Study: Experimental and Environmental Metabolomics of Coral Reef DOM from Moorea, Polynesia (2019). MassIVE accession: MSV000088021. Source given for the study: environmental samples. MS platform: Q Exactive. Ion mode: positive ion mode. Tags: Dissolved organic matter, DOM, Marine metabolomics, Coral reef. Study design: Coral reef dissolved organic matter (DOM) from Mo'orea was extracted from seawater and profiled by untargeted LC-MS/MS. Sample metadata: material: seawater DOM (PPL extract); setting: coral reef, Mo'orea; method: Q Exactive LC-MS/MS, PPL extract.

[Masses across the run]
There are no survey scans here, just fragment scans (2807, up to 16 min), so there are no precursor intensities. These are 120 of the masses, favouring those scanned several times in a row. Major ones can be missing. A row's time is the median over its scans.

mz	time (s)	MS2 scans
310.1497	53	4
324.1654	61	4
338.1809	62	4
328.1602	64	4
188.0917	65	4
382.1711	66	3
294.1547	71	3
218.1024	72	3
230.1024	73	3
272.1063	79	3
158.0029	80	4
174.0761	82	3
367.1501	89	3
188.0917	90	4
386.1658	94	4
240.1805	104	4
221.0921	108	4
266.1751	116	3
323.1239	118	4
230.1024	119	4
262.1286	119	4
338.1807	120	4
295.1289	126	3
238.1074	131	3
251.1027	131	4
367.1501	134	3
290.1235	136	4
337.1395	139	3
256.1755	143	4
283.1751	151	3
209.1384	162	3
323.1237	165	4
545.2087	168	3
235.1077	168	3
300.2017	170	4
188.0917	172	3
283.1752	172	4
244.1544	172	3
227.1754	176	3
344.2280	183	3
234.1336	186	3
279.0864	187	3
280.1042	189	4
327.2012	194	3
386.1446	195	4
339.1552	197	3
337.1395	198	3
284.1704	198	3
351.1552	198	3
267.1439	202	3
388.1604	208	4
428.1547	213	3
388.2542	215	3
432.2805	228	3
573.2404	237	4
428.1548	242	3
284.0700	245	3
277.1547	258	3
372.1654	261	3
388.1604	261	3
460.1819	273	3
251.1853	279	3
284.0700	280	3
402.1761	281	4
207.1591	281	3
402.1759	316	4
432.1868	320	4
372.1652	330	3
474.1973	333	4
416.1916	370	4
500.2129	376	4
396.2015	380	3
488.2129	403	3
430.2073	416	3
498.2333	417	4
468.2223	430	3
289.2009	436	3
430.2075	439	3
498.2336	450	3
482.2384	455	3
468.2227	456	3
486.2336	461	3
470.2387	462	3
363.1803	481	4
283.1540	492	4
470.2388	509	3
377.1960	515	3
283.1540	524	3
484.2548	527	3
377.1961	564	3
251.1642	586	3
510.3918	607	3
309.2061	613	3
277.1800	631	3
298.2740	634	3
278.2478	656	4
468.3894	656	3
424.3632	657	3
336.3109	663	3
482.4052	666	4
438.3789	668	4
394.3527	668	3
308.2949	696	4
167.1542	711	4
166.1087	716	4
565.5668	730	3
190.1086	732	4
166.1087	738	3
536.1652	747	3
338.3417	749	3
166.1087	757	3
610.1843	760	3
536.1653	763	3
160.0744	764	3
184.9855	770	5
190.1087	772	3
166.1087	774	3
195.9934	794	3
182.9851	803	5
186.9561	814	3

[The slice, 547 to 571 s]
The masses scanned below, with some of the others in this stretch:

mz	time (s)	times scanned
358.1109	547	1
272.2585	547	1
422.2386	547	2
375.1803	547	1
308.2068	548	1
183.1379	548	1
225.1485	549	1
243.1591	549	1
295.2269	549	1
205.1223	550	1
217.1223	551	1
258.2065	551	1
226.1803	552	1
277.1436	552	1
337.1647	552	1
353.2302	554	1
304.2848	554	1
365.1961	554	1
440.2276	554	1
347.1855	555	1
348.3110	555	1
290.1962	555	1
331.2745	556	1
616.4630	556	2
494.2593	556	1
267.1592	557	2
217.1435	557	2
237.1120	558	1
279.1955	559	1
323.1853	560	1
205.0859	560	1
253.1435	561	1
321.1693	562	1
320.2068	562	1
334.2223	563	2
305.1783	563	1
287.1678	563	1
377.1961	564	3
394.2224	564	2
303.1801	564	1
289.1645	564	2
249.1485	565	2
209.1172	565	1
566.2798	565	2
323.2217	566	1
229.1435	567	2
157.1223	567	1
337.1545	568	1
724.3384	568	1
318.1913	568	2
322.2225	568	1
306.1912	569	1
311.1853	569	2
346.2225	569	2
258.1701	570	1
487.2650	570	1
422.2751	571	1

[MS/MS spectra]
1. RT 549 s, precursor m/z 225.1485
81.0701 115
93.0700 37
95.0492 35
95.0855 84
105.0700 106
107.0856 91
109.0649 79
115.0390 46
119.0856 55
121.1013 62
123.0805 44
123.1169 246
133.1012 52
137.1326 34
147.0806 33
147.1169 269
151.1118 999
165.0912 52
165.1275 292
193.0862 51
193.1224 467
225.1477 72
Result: C13H21O3+; most likely C13H20O3 as [M+H]+. No structure assigned. (p = 0.99).
Peak assignments:
225.1477 = precursor
193.1224 = C12H17O2+ (CH4O lost)
165.1275 = C11H17O+ (C2H4O2 lost)
165.0912 = C10H13O2+ (C3H8O lost)
151.1118 = C10H15O+ (C3H6O2 lost)
147.1169 = C11H15+ (C2H6O3 lost)
133.1012 = C10H13+ (C3H8O3 lost)
123.1169 = C9H15+ (C4H6O3 lost)
123.0805 = C8H11O+ (C5H10O2 lost)
121.1013 = C9H13+ (C4H8O3 lost)
119.0856 = C9H11+ (C4H10O3 lost)
115.0390 = C5H7O3+ (C8H14 lost)
109.0649 = C7H9O+ (C6H12O2 lost)
107.0856 = C8H11+ (C5H10O3 lost)
105.0700 = C8H9+ (C5H12O3 lost)
95.0855 = C7H11+ (C6H10O3 lost)
81.0701 = C6H9+ (C7H12O3 lost)

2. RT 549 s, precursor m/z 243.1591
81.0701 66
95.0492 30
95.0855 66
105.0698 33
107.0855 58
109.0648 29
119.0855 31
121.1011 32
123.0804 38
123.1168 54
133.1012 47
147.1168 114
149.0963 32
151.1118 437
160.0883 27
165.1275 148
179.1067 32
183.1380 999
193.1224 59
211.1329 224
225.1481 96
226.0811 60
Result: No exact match. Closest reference: Methyl jasmonate, CCC=CCC1C(=O)CCC1CC(=O)OC ([M+H]+ 225.1485), shifted by +18.0106 (+H2O). Ion formula C13H23O4+. The link is tentative.
Peak assignments:
225.1481 = C13H21O3+ (H2O lost)
211.1329 = C12H19O3+ (CH4O lost)
193.1224 = C12H17O2+
183.1380 = C11H19O2+ (C2H4O2 lost)
165.1275 = C11H17O+ (C2H6O3 lost)
151.1118 = C10H15O+ (C3H8O3 lost)
149.0963 = C10H13O+
147.1168 = C11H15+
133.1012 = C10H13+
123.1168 = C9H15+ (C4H8O4 lost)
123.0804 = C8H11O+ (C5H12O3 lost)
121.1011 = C9H13+ (C4H10O4 lost)
119.0855 = C9H11+
109.0648 = C7H9O+ (C6H14O3 lost)
107.0855 = C8H11+ (C5H12O4 lost)
105.0698 = C8H9+
95.0855 = C7H11+ (C6H12O4 lost)
95.0492 = C6H7O+ (C7H16O3 lost)
81.0701 = C6H9+ (C7H14O4 lost)

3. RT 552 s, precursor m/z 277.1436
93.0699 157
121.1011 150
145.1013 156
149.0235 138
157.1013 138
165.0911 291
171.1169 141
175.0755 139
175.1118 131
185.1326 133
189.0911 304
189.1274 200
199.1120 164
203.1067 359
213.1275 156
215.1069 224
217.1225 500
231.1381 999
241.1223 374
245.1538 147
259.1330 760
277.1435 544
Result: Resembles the [M+H]+ spectrum of Psilostachyin B (C=C1C(=O)OC2C1CCC(C)=C1CCC(=O)OC12C, m/z 263.1278); the precursor differs by +CH2. So [M+H]+ of C16H20O4. The formula is firmer than the structure.
Peak assignments:
277.1435 = precursor
259.1330 = C16H19O3+ (H2O lost)
241.1223 = C16H17O2+ (2 H2O lost)
231.1381 = C15H19O2+ (CH2O2 lost)
217.1225 = C14H17O2+ (C2H4O2 lost)
215.1069 = C14H15O2+ (C2H6O2 lost)
213.1275 = C15H17O+ (CH2O2 + H2O lost)
203.1067 = C13H15O2+ (C3H6O2 lost)
199.1120 = C14H15O+ (C2H6O3 lost)
189.1274 = C13H17O+ (C3H4O3 lost)
189.0911 = C12H13O2+ (C4H8O2 lost)
185.1326 = C14H17+ (C2H4O4 lost)
175.1118 = C12H15O+ (C4H6O3 lost)
175.0755 = C11H11O2+ (C5H10O2 lost)
171.1169 = C13H15+ (C3H6O4 lost)
157.1013 = C12H13+ (C4H8O4 lost)
145.1013 = C11H13+ (C5H8O4 lost)
121.1011 = C9H13+ (C7H8O4 lost)
93.0699 = C7H9+ (C9H12O4 lost)

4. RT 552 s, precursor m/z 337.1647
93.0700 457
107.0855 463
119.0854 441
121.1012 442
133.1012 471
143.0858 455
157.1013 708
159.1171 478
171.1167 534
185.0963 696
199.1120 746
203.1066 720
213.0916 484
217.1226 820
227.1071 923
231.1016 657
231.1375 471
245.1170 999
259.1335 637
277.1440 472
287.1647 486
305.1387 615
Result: C18H25O6+; most likely C18H24O6 as [M+H]+. No structure assigned. (p = 0.84).
Peak assignments:
305.1387 = C17H21O5+ (CH4O lost)
277.1440 = C16H21O4+ (C2H4O2 lost)
259.1335 = C16H19O3+ (C2H6O3 lost)
245.1170 = C15H17O3+ (C3H8O3 lost)
231.1375 = C15H19O2+ (C3H6O4 lost)
231.1016 = C14H15O3+ (C4H10O3 lost)
227.1071 = C15H15O2+
217.1226 = C14H17O2+ (C4H8O4 lost)
203.1066 = C13H15O2+ (C5H10O4 lost)
199.1120 = C14H15O+ (C4H10O5 lost)
185.0963 = C13H13O+ (C5H12O5 lost)
171.1167 = C13H15+ (C5H10O6 lost)
159.1171 = C12H15+ (C6H10O6 lost)
157.1013 = C12H13+ (C6H12O6 lost)
143.0858 = C11H11+ (C7H14O6 lost)
133.1012 = C10H13+
121.1012 = C9H13+
119.0854 = C9H11+
107.0855 = C8H11+
93.0700 = C7H9+

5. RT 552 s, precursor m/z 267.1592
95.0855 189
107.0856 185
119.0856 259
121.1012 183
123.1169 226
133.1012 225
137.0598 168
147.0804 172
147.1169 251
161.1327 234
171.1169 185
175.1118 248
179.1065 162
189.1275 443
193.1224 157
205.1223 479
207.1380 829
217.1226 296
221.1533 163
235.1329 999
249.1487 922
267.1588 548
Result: Composition C15H23O4+; not identified further. (p = 1.00).
Peak assignments:
267.1588 = precursor
249.1487 = C15H21O3+ (H2O lost)
235.1329 = C14H19O3+ (CH4O lost)
221.1533 = C14H21O2+ (CH2O2 lost)
217.1226 = C14H17O2+
207.1380 = C13H19O2+ (C2H4O2 lost)
205.1223 = C13H17O2+ (C2H6O2 lost)
193.1224 = C12H17O2+ (C3H6O2 lost)
189.1275 = C13H17O+ (C2H6O3 lost)
179.1065 = C11H15O2+ (C4H8O2 lost)
175.1118 = C12H15O+ (C3H8O3 lost)
171.1169 = C13H15+
161.1327 = C12H17+ (C3H6O4 lost)
147.1169 = C11H15+ (C4H8O4 lost)
147.0804 = C10H11O+ (C5H12O3 lost)
137.0598 = C8H9O2+ (C7H14O2 lost)
133.1012 = C10H13+ (C5H10O4 lost)
123.1169 = C9H15+ (C6H8O4 lost)
121.1012 = C9H13+ (C6H10O4 lost)
119.0856 = C9H11+ (C6H12O4 lost)
107.0856 = C8H11+ (C7H12O4 lost)
95.0855 = C7H11+ (C8H12O4 lost)

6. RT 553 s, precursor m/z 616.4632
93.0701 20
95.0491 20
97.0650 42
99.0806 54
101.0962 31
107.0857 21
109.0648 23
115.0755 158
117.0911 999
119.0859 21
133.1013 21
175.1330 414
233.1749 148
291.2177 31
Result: PPG (10), CC(O)COC(C)COC(C)COC(C)COC(C)COC(C)COC(C)COC(C)COC(C)COC(C)CO or a close isomer (C30H62O11, [M+NH4]+). (p = 0.92). Class: Organooxygen compounds.
Peak assignments:
233.1749 = C12H25O4+
175.1330 = C9H19O3+
117.0911 = C6H13O2+
115.0755 = C6H11O2+
99.0806 = C6H11O+
97.0650 = C6H9O+
Possible structures for C30H62O11 [M+NH4]+ (probability):
PPG (10), CC(O)COC(C)COC(C)COC(C)COC(C)COC(C)COC(C)COC(C)COC(C)COC(C)CO 0.47
CC(O)COC(C)COC(C)COC(C)COC(C)COCC(C)OCC(C)OCC(C)OCC(C)OCC(C)O 0.10
not listed 0.43

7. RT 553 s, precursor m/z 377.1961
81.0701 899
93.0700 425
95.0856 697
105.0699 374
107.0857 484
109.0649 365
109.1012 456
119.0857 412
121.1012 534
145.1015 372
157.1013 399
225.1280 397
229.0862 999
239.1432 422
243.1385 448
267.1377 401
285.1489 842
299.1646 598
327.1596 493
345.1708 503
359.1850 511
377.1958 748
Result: Composition C21H29O6+; not identified further. (p = 1.00).
Peak assignments:
377.1958 = precursor
359.1850 = C21H27O5+ (H2O lost)
345.1708 = C20H25O5+ (CH4O lost)
327.1596 = C20H23O4+
299.1646 = C19H23O3+ (C2H6O3 lost)
285.1489 = C18H21O3+ (C3H8O3 lost)
267.1377 = C18H19O2+
243.1385 = C16H19O2+ (C5H10O4 lost)
239.1432 = C17H19O+ (C4H10O5 lost)
229.0862 = C14H13O3+ (C7H16O3 lost)
225.1280 = C16H17O+ (C5H12O5 lost)
157.1013 = C12H13+
145.1015 = C11H13+
121.1012 = C9H13+
119.0857 = C9H11+
109.1012 = C8H13+
109.0649 = C7H9O+
107.0857 = C8H11+
105.0699 = C8H9+
95.0856 = C7H11+
93.0700 = C7H9+
81.0701 = C6H9+

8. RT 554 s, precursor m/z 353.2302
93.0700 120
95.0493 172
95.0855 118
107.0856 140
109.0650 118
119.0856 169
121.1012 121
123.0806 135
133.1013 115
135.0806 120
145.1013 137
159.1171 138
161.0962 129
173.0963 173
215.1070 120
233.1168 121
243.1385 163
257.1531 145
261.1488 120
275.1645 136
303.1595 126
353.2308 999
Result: C18H34NaO5+; most likely C18H34O5 as [M+Na]+. No structure assigned. This scan alone may not settle the call. (p = 0.71).
Peak assignments:
353.2308 = precursor
173.0963 = C12H13O+
161.0962 = C11H13O+
159.1171 = C12H15+
145.1013 = C11H13+
135.0806 = C9H11O+
133.1013 = C10H13+
123.0806 = C8H11O+
121.1012 = C9H13+
119.0856 = C9H11+
109.0650 = C7H9O+
107.0856 = C8H11+
95.0855 = C7H11+
95.0493 = C6H7O+
93.0700 = C7H9+

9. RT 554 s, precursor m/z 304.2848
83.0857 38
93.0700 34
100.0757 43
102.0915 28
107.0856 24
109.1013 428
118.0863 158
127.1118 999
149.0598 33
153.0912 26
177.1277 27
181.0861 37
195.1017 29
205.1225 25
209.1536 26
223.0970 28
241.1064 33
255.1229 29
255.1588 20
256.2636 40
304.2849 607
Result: C17H38NO3+; most likely C17H34O3 as [M+NH4]+. No structure assigned. (p = 0.83).
Peak assignments:
304.2849 = precursor
256.2636 = C16H34NO+ (CH4O2 lost)
127.1118 = C8H15O+
109.1013 = C8H13+

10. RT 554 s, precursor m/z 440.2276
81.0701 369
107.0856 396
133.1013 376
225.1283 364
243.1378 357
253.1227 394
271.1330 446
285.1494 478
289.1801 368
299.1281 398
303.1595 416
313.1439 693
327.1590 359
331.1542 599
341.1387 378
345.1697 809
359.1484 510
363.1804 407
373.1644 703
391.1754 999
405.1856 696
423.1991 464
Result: C22H34NO8+; most likely C22H30O8 as [M+NH4]+. No structure assigned. This scan alone may not settle the call. (p = 0.93).
Peak assignments:
391.1754 = C21H27O7+
373.1644 = C21H25O6+
363.1804 = C20H27O6+ (C2H7NO2 lost)
359.1484 = C20H23O6+
345.1697 = C20H25O5+
341.1387 = C20H21O5+
331.1542 = C19H23O5+
327.1590 = C20H23O4+
313.1439 = C19H21O4+
303.1595 = C18H23O4+ (C4H11NO4 lost)
289.1801 = C18H25O3+ (C4H9NO5 lost)
243.1378 = C16H19O2+ (C6H15NO6 lost)
225.1283 = C16H17O+
133.1013 = C10H13+
107.0856 = C8H11+
81.0701 = C6H9+

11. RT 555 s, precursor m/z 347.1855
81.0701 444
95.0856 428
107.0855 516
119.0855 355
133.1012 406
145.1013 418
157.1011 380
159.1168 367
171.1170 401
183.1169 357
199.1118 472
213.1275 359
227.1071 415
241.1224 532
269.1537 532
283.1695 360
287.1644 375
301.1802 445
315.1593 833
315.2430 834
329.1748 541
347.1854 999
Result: Composition C20H27O5+; not identified further. (p = 0.99).
Peak assignments:
347.1854 = precursor
329.1748 = C20H25O4+ (H2O lost)
315.1593 = C19H23O4+ (CH4O lost)
301.1802 = C19H25O3+ (CH2O2 lost)
287.1644 = C18H23O3+ (C2H4O2 lost)
283.1695 = C19H23O2+ (CH2O2 + H2O lost)
269.1537 = C18H21O2+ (C2H6O3 lost)
241.1224 = C16H17O2+ (C4H10O3 lost)
227.1071 = C15H15O2+ (C5H12O3 lost)
213.1275 = C15H17O+ (C5H10O4 lost)
199.1118 = C14H15O+ (C6H12O4 lost)
183.1169 = C14H15+ (C6H12O5 lost)
171.1170 = C13H15+ (C7H12O5 lost)
159.1168 = C12H15+ (C8H12O5 lost)
157.1011 = C12H13+ (C8H14O5 lost)
145.1013 = C11H13+
133.1012 = C10H13+
119.0855 = C9H11+
107.0855 = C8H11+
95.0856 = C7H11+
81.0701 = C6H9+

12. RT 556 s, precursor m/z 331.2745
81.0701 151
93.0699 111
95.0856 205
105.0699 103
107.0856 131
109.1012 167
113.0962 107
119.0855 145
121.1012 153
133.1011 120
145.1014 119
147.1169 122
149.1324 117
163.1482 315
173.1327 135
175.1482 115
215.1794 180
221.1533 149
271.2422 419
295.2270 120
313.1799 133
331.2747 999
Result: Best ion formula, uncertain: C21H35N2O+. Another ion of the same compound would help confirm this. (p = 0.54).
Peak assignments:
331.2747 = precursor
271.2422 = C20H31+ (CH4N2O lost)
215.1794 = C16H23+ (C5H12N2O lost)
175.1482 = C13H19+ (C8H16N2O lost)
173.1327 = C13H17+ (C8H18N2O lost)
163.1482 = C12H19+ (C9H16N2O lost)
149.1324 = C11H17+ (C10H18N2O lost)
147.1169 = C11H15+ (C10H20N2O lost)
145.1014 = C11H13+ (C10H22N2O lost)
133.1011 = C10H13+ (C11H22N2O lost)
121.1012 = C9H13+
119.0855 = C9H11+
113.0962 = C7H13O+
109.1012 = C8H13+
107.0856 = C8H11+
105.0699 = C8H9+
95.0856 = C7H11+
93.0699 = C7H9+
81.0701 = C6H9+

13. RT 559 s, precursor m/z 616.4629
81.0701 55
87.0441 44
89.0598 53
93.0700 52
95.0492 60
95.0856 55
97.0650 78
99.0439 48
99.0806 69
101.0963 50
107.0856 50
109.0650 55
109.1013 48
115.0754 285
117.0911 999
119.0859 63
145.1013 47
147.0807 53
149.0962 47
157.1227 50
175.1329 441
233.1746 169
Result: [M+NH4]+ of C30H62O11; probably PPG (10), CC(O)COC(C)COC(C)COC(C)COC(C)COC(C)COC(C)COC(C)COC(C)COC(C)CO or a near isomer. (p = 0.85). Class: Organooxygen compounds.
Peak assignments:
233.1746 = C12H25O4+
175.1329 = C9H19O3+
157.1227 = C9H17O2+
149.0962 = C10H13O+
147.0807 = C10H11O+
145.1013 = C11H13+
119.0859 = C9H11+
117.0911 = C6H13O2+
115.0754 = C6H11O2+
109.1013 = C8H13+
109.0650 = C7H9O+
107.0856 = C8H11+
101.0963 = C6H13O+
99.0806 = C6H11O+
99.0439 = C5H7O2+
97.0650 = C6H9O+
95.0856 = C7H11+
95.0492 = C6H7O+
93.0700 = C7H9+
89.0598 = C4H9O2+
87.0441 = C4H7O2+
81.0701 = C6H9+
Possible structures for C30H62O11 [M+NH4]+ (probability):
PPG (10), CC(O)COC(C)COC(C)COC(C)COC(C)COC(C)COC(C)COC(C)COC(C)COC(C)CO 0.21
not listed 0.79

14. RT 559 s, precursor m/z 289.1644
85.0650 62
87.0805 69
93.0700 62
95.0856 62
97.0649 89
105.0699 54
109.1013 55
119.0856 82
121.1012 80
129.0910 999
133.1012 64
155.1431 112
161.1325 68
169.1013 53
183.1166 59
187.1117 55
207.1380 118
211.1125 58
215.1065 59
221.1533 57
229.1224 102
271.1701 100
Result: Best ion formula, uncertain: C14H25O6+. (p = 0.54).
Peak assignments:
207.1380 = C13H19O2+
187.1117 = C13H15O+
169.1013 = C13H13+
161.1325 = C12H17+
155.1431 = C10H19O+ (C4H6O5 lost)
133.1012 = C10H13+
129.0910 = C7H13O2+ (C7H12O4 lost)
121.1012 = C9H13+ (C5H12O6 lost)
119.0856 = C9H11+
109.1013 = C8H13+ (C6H12O6 lost)
105.0699 = C8H9+
97.0649 = C6H9O+ (C8H16O5 lost)
95.0856 = C7H11+ (C7H14O6 lost)
93.0700 = C7H9+ (C7H16O6 lost)
87.0805 = C5H11O+
85.0650 = C5H9O+

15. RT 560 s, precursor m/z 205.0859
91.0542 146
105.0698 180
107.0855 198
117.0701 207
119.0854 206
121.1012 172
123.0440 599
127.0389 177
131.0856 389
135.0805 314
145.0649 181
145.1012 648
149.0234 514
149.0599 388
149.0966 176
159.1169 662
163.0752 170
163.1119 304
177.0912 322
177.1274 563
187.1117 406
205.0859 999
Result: Composition C12H13O3+; not identified further. (p = 0.99).
Peak assignments:
205.0859 = precursor
177.0912 = C11H13O2+ (CO lost)
163.0752 = C10H11O2+ (C2H2O lost)
149.0966 = C10H13O+ (C2O2 lost)
149.0599 = C9H9O2+ (C3H4O lost)
149.0234 = C8H5O3+ (C4H8 lost)
145.0649 = C10H9O+ (C2H4O2 lost)
135.0805 = C9H11O+ (C3H2O2 lost)
131.0856 = C10H11+ (C2H2O3 lost)
127.0389 = C6H7O3+ (C6H6 lost)
123.0440 = C7H7O2+ (C5H6O lost)
121.1012 = C9H13+ (C3O3 lost)
119.0854 = C9H11+ (C3H2O3 lost)
117.0701 = C9H9+ (C3H4O3 lost)
107.0855 = C8H11+ (C4H2O3 lost)
105.0698 = C8H9+ (C4H4O3 lost)
91.0542 = C7H7+ (C5H6O3 lost)

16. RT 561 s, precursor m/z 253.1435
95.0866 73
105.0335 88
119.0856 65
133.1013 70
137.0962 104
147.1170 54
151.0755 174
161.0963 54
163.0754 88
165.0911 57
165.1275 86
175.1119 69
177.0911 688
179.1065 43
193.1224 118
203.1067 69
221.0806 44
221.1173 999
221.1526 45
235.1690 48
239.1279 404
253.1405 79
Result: C14H21O4+; most likely C14H20O4 as [M+H]+. No structure assigned. (p = 0.94).
Peak assignments:
239.1279 = C13H19O4+ (CH2 lost)
221.1173 = C13H17O3+ (CH4O lost)
203.1067 = C13H15O2+
193.1224 = C12H17O2+ (C2H4O2 lost)
179.1065 = C11H15O2+ (C3H6O2 lost)
177.0911 = C11H13O2+ (C3H8O2 lost)
175.1119 = C12H15O+ (C2H6O3 lost)
165.1275 = C11H17O+ (C3H4O3 lost)
165.0911 = C10H13O2+ (C4H8O2 lost)
163.0754 = C10H11O2+ (C4H10O2 lost)
161.0963 = C11H13O+ (C3H8O3 lost)
151.0755 = C9H11O2+ (C5H10O2 lost)
147.1170 = C11H15+ (C3H6O4 lost)
137.0962 = C9H13O+ (C5H8O3 lost)
133.1013 = C10H13+ (C4H8O4 lost)
119.0856 = C9H11+ (C5H10O4 lost)
105.0335 = C7H5O+ (C7H16O3 lost)

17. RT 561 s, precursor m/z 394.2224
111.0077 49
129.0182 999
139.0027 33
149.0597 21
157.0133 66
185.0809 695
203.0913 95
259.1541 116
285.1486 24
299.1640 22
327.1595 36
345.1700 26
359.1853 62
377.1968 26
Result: C21H32NO6+; most likely C21H28O6 as [M+NH4]+. No structure assigned. (p = 0.89).
Peak assignments:
359.1853 = C21H27O5+ (H2O + NH3 lost)
259.1541 = C13H23O5+ (C8H9NO lost)
203.0913 = C9H15O5+ (C12H17NO lost)
185.0809 = C9H13O4+
157.0133 = C6H5O5+
129.0182 = C5H5O4+
111.0077 = C5H3O3+

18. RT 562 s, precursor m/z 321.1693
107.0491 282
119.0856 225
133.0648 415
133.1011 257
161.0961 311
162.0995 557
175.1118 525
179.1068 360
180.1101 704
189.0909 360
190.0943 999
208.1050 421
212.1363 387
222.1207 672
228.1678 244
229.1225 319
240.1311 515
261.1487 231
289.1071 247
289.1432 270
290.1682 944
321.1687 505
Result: Composition C18H25O5+; not identified further. This scan alone may not settle the call. (p = 0.96).
Peak assignments:
321.1687 = precursor
289.1432 = C17H21O4+ (CH4O lost)
261.1487 = C16H21O3+ (C2H4O2 lost)
229.1225 = C15H17O2+ (C3H8O3 lost)
189.0909 = C12H13O2+ (C6H12O3 lost)
179.1068 = C11H15O2+ (C7H10O3 lost)
175.1118 = C12H15O+ (C6H10O4 lost)
161.0961 = C11H13O+ (C7H12O4 lost)
133.1011 = C10H13+ (C8H12O5 lost)
133.0648 = C9H9O+ (C9H16O4 lost)
119.0856 = C9H11+
107.0491 = C7H7O+

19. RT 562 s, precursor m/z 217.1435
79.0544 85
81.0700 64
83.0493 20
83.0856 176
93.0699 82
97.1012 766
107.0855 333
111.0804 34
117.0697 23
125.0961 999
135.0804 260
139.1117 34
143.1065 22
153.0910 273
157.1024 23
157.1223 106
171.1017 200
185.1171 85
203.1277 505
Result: Likely Dimethyl azelate, COC(=O)CCCCCCCC(=O)OC (C11H20O4, [M+H]+). (p = 0.71). Class: Fatty Acyls.
Peak assignments:
203.1277 = C10H19O4+ (CH2 lost)
185.1171 = C10H17O3+ (CH4O lost)
171.1017 = C9H15O3+ (C2H6O lost)
157.1223 = C9H17O2+ (C2H4O2 lost)
153.0910 = C9H13O2+
135.0804 = C9H11O+
125.0961 = C8H13O+ (C3H8O3 lost)
107.0855 = C8H11+
97.1012 = C7H13+ (C4H8O4 lost)
93.0699 = C7H9+
83.0856 = C6H11+ (C5H10O4 lost)
81.0700 = C6H9+ (C5H12O4 lost)
79.0544 = C6H7+
Possible structures for C11H20O4 [M+H]+ (probability):
Dimethyl azelate, COC(=O)CCCCCCCC(=O)OC 0.71
10-Methoxy-10-oxodecanoic acid, COC(=O)CCCCCCCCC(=O)O 0.04
not listed 0.25

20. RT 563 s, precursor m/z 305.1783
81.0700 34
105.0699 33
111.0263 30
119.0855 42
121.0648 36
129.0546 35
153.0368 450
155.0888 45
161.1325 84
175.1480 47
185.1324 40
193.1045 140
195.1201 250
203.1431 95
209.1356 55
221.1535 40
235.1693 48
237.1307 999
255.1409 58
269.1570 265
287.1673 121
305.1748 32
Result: Mass differences fit H2O to 287.1673, 2 H2O to 269.1570. Ranked ion formulas (unconfirmed): C15H29O4S+ 0.90. Top candidate: [M+H]+ of C15H28O4S. If C15H29O4S+: fragments: 287.1673 C15H27O3S+, 269.1570 C15H25O2S+, 255.1409 C14H23O2S+, 237.1307 C14H21OS+, 235.1693 C15H23O2+, 221.1535 C14H21O2+, 209.1356 C13H21S+, 203.1431 C14H19O+, 195.1201 C12H19S+, 193.1045 C12H17S+, 185.1324 C14H17+, 175.1480 C13H19+, 161.1325 C12H17+, 155.0888 C9H15S+, 153.0368 C8H9OS+, 119.0855 C9H11+. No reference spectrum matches.

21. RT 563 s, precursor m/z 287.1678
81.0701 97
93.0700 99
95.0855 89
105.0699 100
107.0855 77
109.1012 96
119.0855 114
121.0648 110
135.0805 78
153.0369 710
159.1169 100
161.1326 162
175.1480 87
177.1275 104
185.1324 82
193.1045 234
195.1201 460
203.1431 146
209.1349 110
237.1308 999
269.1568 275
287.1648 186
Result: Best ion formula, uncertain: C15H27O3S+. (p = 0.59).
Peak assignments:
287.1648 = precursor
269.1568 = C15H25O2S+ (H2O lost)
237.1308 = C14H21OS+
203.1431 = C14H19O+
195.1201 = C12H19S+ (C3H8O3 lost)
193.1045 = C12H17S+
185.1324 = C14H17+
177.1275 = C12H17O+
175.1480 = C13H19+
161.1326 = C12H17+
159.1169 = C12H15+
153.0369 = C8H9OS+
135.0805 = C9H11O+
121.0648 = C8H9O+
119.0855 = C9H11+
109.1012 = C8H13+ (C7H14O3S lost)
107.0855 = C8H11+ (C7H16O3S lost)
105.0699 = C8H9+
95.0855 = C7H11+ (C8H16O3S lost)
93.0700 = C7H9+ (C8H18O3S lost)
81.0701 = C6H9+

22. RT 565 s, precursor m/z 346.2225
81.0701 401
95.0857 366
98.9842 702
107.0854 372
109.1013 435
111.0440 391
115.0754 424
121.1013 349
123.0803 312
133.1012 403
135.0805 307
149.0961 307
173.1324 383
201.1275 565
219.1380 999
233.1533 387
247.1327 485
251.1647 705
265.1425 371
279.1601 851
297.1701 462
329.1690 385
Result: Best ion formula, uncertain: C17H32NO6+. (p = 0.54).
Peak assignments:
297.1701 = C16H25O5+
279.1601 = C16H23O4+
251.1647 = C15H23O3+
247.1327 = C15H19O3+
233.1533 = C15H21O2+
219.1380 = C14H19O2+
201.1275 = C14H17O+
173.1324 = C13H17+
149.0961 = C10H13O+
135.0805 = C9H11O+
133.1012 = C10H13+
123.0803 = C8H11O+
121.1013 = C9H13+
115.0754 = C6H11O2+
111.0440 = C6H7O2+
109.1013 = C8H13+
107.0854 = C8H11+
95.0857 = C7H11+
81.0701 = C6H9+

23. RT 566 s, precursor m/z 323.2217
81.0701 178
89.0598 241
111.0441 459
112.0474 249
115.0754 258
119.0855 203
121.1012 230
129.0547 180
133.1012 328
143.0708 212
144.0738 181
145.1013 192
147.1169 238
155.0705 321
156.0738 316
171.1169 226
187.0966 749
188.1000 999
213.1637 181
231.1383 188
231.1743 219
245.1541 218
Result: Composition C19H31O4+; not identified further. This scan alone may not settle the call. (p = 0.97).
Peak assignments:
245.1541 = C16H21O2+
231.1743 = C16H23O+ (C3H8O3 lost)
213.1637 = C16H21+
187.0966 = C9H15O4+ (C10H16 lost)
171.1169 = C13H15+
155.0705 = C8H11O3+ (C11H20O lost)
147.1169 = C11H15+ (C8H16O4 lost)
145.1013 = C11H13+ (C8H18O4 lost)
143.0708 = C7H11O3+ (C12H20O lost)
133.1012 = C10H13+ (C9H18O4 lost)
129.0547 = C6H9O3+ (C13H22O lost)
121.1012 = C9H13+
119.0855 = C9H11+
115.0754 = C6H11O2+
111.0441 = C6H7O2+
81.0701 = C6H9+

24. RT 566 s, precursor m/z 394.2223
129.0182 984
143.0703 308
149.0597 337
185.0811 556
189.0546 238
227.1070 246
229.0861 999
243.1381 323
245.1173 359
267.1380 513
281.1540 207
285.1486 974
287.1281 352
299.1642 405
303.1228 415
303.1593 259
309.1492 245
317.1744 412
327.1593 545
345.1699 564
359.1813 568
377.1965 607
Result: C21H32NO6+; most likely C21H28O6 as [M+NH4]+. No structure assigned. This scan alone may not settle the call. (p = 0.90).
Peak assignments:
377.1965 = C21H29O6+ (NH3 lost)
345.1699 = C20H25O5+
327.1593 = C20H23O4+
317.1744 = C19H25O4+ (C2H7NO2 lost)
309.1492 = C20H21O3+
303.1593 = C18H23O4+ (C3H9NO2 lost)
299.1642 = C19H23O3+
285.1486 = C18H21O3+
281.1540 = C19H21O2+
267.1380 = C18H19O2+
245.1173 = C15H17O3+ (C6H15NO3 lost)
243.1381 = C16H19O2+ (C5H13NO4 lost)
189.0546 = C11H9O3+
185.0811 = C9H13O4+
149.0597 = C9H9O2+
143.0703 = C7H11O3+
129.0182 = C5H5O4+

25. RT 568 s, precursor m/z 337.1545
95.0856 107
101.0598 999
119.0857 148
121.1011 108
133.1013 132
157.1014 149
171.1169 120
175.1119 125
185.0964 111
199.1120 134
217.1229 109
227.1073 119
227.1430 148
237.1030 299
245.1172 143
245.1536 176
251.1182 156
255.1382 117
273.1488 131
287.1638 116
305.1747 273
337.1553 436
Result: Composition C20H21N2O3+; not identified further. This scan alone may not settle the call. (p = 0.97).
Peak assignments:
337.1553 = precursor
255.1382 = C17H19O2+ (C3H2N2O lost)
251.1182 = C16H15N2O+ (C4H6O2 lost)
245.1172 = C15H17O3+ (C5H4N2 lost)
237.1030 = C15H13N2O+ (C5H8O2 lost)
227.1430 = C16H19O+ (C4H2N2O2 lost)
227.1073 = C15H15O2+ (C5H6N2O lost)
217.1229 = C14H17O2+ (C6H4N2O lost)
199.1120 = C14H15O+ (C6H6N2O2 lost)
185.0964 = C13H13O+ (C7H8N2O2 lost)
175.1119 = C12H15O+ (C8H6N2O2 lost)
171.1169 = C13H15+ (C7H6N2O3 lost)
157.1014 = C12H13+ (C8H8N2O3 lost)
133.1013 = C10H13+
121.1011 = C9H13+
119.0857 = C9H11+
101.0598 = C5H9O2+
95.0856 = C7H11+

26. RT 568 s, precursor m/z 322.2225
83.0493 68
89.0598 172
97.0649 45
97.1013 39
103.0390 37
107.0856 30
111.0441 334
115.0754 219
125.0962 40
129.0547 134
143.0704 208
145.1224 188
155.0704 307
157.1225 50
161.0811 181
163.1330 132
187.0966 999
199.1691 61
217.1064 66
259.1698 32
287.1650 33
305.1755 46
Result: Composition C15H32NO6+; not identified further. (p = 1.00).
Peak assignments:
199.1691 = C12H23O2+ (C3H9NO4 lost)
163.1330 = C8H19O3+ (C7H13NO3 lost)
161.0811 = C7H13O4+ (C8H19NO2 lost)
157.1225 = C9H17O2+ (C6H15NO4 lost)
155.0704 = C8H11O3+
145.1224 = C8H17O2+ (C7H15NO4 lost)
143.0704 = C7H11O3+
129.0547 = C6H9O3+
115.0754 = C6H11O2+
111.0441 = C6H7O2+
97.0649 = C6H9O+
89.0598 = C4H9O2+
83.0493 = C5H7O+

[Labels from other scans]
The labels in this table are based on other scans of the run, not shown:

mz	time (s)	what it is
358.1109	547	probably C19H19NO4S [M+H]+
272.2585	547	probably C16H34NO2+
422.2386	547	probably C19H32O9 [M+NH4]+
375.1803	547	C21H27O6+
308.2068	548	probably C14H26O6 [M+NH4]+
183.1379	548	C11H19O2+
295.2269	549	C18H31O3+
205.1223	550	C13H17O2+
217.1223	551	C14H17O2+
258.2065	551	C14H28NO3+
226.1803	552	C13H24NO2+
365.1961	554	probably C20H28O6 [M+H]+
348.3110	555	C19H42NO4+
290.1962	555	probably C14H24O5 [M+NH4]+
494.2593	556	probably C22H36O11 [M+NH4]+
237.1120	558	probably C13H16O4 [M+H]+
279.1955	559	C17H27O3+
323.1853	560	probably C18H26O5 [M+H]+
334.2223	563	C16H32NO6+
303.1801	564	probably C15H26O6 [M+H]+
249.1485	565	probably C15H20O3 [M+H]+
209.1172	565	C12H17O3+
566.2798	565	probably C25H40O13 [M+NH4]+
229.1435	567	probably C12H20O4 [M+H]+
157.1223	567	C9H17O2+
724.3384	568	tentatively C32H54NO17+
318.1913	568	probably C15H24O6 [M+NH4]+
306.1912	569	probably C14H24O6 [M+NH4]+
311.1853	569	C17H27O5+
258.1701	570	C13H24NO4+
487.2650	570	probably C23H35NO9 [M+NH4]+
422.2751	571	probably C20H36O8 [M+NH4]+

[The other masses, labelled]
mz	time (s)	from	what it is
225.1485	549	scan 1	probably C13H20O3 [M+H]+
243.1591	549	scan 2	C13H23O4+
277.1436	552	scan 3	probably C16H20O4 [M+H]+
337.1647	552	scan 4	probably C18H24O6 [M+H]+
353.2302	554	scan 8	probably C18H34O5 [M+Na]+
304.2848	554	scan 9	probably C17H34O3 [M+NH4]+
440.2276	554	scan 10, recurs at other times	probably C22H30O8 [M+NH4]+ (perhaps background, or a peak's tail)
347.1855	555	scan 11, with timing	probably [M+H-H2O]+ of the molecule that gives 365.1961 (C20H28O6)
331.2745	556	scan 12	tentatively C21H35N2O+
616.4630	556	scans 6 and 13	PPG (10) or an isomer, C30H62O11 [M+NH4]+, usually a lab contaminant
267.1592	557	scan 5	C15H23O4+
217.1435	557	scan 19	likely Dimethyl azelate, C11H20O4 [M+H]+
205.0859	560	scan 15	C12H13O3+
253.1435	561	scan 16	probably C14H20O4 [M+H]+
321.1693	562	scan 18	probably C18H25O5+
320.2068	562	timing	probably [M+NH4]+ of the molecule that gives 303.1801 (C15H26O6)
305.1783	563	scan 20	unknown
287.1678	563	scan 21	tentatively C15H27O3S+
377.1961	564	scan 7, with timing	probably [M+H]+ of the molecule that gives 394.2224 (C21H28O6)
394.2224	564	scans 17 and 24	probably C21H28O6 [M+NH4]+
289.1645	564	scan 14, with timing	probably [M+H]+ of the molecule that gives 306.1912 (C14H24O6)
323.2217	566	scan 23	probably C19H31O4+
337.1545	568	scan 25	probably C20H21N2O3+
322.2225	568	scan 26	C15H32NO6+
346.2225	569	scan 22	tentatively C17H32NO6+

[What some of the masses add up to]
- At 554 s, 2 masses probably come from one molecule, C20H28O6: 365.1961 [M+H]+ and 347.1855 [M+H-H2O]+.
- At 564 s, 2 masses probably come from one molecule, C21H28O6: 394.2224 [M+NH4]+ and 377.1961 [M+H]+.
- At 564 s, 2 masses probably come from one molecule, C15H26O6: 303.1801 [M+H]+ and 320.2068 [M+NH4]+.
- At 569 s, 2 masses probably come from one molecule, C14H24O6: 306.1912 [M+NH4]+ and 289.1645 [M+H]+.